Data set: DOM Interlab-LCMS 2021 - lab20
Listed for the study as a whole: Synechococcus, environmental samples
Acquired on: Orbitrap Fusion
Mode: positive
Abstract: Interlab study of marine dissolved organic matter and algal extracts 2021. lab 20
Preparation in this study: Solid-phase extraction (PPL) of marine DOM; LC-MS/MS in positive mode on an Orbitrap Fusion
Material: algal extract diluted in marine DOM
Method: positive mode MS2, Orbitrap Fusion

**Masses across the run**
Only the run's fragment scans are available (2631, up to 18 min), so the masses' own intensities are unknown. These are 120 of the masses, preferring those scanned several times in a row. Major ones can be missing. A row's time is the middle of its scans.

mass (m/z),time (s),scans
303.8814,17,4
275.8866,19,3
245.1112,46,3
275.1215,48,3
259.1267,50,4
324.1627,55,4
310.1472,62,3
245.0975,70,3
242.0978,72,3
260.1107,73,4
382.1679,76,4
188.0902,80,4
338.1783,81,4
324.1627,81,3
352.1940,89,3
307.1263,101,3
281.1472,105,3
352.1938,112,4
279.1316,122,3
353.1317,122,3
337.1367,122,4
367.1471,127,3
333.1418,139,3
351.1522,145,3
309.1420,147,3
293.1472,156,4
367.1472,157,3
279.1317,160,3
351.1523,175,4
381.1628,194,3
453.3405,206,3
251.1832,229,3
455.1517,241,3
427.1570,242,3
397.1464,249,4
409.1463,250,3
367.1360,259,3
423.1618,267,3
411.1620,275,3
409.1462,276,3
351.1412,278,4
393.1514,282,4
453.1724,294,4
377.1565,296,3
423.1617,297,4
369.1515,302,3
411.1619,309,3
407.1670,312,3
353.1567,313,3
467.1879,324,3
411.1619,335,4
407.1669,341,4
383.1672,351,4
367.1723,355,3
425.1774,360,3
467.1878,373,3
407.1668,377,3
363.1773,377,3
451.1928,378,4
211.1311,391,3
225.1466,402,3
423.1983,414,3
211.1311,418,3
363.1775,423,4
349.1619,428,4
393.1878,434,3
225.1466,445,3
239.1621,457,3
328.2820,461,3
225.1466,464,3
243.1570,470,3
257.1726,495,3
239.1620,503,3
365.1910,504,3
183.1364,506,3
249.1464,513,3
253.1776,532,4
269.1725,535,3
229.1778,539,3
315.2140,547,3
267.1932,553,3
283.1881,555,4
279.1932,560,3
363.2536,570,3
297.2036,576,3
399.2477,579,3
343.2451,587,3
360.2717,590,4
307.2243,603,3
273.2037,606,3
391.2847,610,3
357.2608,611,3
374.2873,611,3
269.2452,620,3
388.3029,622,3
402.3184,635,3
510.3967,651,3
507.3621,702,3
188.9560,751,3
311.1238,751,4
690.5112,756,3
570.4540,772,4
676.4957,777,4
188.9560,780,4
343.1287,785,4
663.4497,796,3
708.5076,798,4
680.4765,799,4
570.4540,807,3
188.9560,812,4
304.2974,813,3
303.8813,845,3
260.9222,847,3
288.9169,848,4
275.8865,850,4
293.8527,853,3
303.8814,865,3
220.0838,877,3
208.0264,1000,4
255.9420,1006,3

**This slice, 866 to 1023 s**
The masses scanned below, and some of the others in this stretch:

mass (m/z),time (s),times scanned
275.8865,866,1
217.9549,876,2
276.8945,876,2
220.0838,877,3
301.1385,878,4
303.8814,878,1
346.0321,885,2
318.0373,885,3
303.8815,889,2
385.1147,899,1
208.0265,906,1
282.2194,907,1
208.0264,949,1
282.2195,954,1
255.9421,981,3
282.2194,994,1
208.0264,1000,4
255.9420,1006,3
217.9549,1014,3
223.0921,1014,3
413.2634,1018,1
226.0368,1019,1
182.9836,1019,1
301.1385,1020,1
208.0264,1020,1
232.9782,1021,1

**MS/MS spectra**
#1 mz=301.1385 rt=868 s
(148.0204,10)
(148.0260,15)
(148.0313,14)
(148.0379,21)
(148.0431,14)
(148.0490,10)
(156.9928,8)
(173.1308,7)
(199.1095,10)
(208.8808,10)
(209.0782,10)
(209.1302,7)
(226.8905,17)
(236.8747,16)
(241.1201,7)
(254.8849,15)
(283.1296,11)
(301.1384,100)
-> Composition C16H22NaO4+; not identified further. This ion alone may not settle the call.

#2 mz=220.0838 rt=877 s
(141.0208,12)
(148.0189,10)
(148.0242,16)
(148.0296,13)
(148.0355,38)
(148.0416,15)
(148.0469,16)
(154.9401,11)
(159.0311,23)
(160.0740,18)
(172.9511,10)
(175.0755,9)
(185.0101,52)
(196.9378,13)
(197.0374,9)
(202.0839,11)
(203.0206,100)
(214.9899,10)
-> Likely calcium adduct ion: CaC7H18NO4+.

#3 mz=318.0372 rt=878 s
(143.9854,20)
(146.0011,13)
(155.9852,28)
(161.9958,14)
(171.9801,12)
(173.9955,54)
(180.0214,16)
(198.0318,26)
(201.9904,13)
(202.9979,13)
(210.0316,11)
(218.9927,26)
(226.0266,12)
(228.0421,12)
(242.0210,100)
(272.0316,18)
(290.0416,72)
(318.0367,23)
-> Likely iron adduct ion: FeC11H18O7+.

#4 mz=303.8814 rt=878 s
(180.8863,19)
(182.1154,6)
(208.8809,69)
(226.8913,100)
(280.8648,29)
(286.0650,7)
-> Reads as inorganic or metal-containing ion.

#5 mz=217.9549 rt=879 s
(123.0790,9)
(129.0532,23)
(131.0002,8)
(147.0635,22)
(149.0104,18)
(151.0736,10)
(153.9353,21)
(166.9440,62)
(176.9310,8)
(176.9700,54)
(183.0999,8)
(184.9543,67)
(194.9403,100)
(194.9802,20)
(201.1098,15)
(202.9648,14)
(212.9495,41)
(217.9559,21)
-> Reads as inorganic or metal-containing ion.

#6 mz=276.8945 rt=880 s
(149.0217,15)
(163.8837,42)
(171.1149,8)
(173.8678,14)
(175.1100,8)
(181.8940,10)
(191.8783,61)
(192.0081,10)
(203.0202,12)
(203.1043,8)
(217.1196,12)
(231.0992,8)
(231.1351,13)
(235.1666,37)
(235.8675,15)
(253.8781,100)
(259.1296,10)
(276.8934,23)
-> Reads as metal adduct ion.

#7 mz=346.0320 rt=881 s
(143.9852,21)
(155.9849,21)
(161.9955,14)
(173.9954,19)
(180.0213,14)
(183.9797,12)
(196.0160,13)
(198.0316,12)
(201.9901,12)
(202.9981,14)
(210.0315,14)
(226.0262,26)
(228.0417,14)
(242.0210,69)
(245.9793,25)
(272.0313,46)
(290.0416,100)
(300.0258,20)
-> Likely iron adduct ion: FeC12H18O8+.

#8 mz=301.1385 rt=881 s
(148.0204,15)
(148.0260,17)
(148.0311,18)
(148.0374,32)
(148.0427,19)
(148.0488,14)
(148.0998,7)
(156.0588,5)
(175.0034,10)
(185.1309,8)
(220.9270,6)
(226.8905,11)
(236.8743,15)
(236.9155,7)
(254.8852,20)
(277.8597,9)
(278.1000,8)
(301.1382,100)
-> Fragments with one fitting formula: 148.0488 C7H6N3O+.

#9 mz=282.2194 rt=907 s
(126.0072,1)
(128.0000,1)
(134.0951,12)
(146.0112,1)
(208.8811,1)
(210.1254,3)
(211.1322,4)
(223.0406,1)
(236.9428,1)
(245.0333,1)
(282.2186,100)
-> Formula candidates: C20H28N+, score 0.36. Fragments with one fitting formula: 134.0951 C9H12N+.

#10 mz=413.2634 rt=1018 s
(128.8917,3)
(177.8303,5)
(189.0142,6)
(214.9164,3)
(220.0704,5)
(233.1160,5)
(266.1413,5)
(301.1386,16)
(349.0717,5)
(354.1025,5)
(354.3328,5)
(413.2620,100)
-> [M+Na]+ of C24H38O4; a weak lead is Dioctyl Phthalate, CCCCCCCCOC(=O)c1ccccc1C(=O)OCCCCCCCC or something close to it.

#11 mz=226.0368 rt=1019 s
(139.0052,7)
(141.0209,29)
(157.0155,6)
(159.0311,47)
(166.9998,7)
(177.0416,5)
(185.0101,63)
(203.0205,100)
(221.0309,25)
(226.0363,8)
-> Likely calcium adduct ion: CaC8H12NO4+.

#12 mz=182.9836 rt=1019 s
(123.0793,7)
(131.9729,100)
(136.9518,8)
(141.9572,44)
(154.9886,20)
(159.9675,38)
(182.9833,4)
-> Reads as inorganic or metal-containing ion.

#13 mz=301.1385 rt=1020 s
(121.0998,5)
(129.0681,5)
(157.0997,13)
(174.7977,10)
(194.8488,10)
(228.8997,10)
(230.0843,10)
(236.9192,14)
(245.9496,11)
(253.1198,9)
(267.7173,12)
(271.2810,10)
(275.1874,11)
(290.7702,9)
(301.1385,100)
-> Tentative composition C16H22NaO4+. A better scan would help confirm this.

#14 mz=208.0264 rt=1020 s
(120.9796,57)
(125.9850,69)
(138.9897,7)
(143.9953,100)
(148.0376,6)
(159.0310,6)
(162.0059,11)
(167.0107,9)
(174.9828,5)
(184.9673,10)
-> Likely calcium adduct ion: CaC8H10NO3+.

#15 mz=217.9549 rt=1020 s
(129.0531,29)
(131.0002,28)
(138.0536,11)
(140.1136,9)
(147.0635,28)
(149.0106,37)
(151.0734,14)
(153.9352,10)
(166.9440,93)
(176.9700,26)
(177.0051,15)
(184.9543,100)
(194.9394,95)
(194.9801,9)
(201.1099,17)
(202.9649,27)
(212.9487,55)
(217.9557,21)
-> Reads as inorganic or metal-containing ion.

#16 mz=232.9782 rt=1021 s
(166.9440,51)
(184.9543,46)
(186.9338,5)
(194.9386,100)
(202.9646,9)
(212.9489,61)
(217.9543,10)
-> Reads as inorganic or metal-containing ion.

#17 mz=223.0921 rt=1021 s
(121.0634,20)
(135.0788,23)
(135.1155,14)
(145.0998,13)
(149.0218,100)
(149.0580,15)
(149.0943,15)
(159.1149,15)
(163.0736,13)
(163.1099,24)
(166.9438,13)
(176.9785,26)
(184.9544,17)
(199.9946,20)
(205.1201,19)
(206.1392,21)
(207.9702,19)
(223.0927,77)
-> Composition C10H16NaO4+; not identified further. This ion alone may not settle the call.

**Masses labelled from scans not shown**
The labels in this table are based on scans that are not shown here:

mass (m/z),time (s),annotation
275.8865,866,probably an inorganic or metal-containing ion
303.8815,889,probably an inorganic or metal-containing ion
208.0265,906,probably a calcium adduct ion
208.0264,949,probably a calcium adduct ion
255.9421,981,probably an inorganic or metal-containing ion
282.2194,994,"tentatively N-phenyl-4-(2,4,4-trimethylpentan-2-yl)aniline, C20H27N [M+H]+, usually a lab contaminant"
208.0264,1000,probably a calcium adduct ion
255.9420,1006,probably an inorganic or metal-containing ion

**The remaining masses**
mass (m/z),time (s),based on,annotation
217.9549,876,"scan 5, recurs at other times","probably an inorganic or metal-containing ion (perhaps background, or a peak's tail)"
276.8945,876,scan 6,probably a metal adduct ion
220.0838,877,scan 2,probably a calcium adduct ion
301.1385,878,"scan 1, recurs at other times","probably C16H22NaO4+ (perhaps background, or a peak's tail)"
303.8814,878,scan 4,probably an inorganic or metal-containing ion
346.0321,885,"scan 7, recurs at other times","probably an iron adduct ion (perhaps background, or a peak's tail)"
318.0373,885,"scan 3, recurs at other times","probably an iron adduct ion (perhaps background, or a peak's tail)"
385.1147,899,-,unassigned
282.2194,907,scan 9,unassigned
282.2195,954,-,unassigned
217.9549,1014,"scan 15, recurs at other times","probably an inorganic or metal-containing ion (perhaps background, or a peak's tail)"
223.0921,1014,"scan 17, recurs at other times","probably C10H16NaO4+ (perhaps background, or a peak's tail)"
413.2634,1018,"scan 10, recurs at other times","tentatively Dioctyl Phthalate or an isomer, C24H38O4 [M+Na]+, usually a lab contaminant (perhaps background, or a peak's tail)"
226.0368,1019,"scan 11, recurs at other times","probably a calcium adduct ion (perhaps background, or a peak's tail)"
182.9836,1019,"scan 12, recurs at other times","probably an inorganic or metal-containing ion (perhaps background, or a peak's tail)"
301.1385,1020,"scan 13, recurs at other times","tentatively C16H22NaO4+ (perhaps background, or a peak's tail)"
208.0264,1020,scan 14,probably a calcium adduct ion
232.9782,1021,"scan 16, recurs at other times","probably an inorganic or metal-containing ion (perhaps background, or a peak's tail)"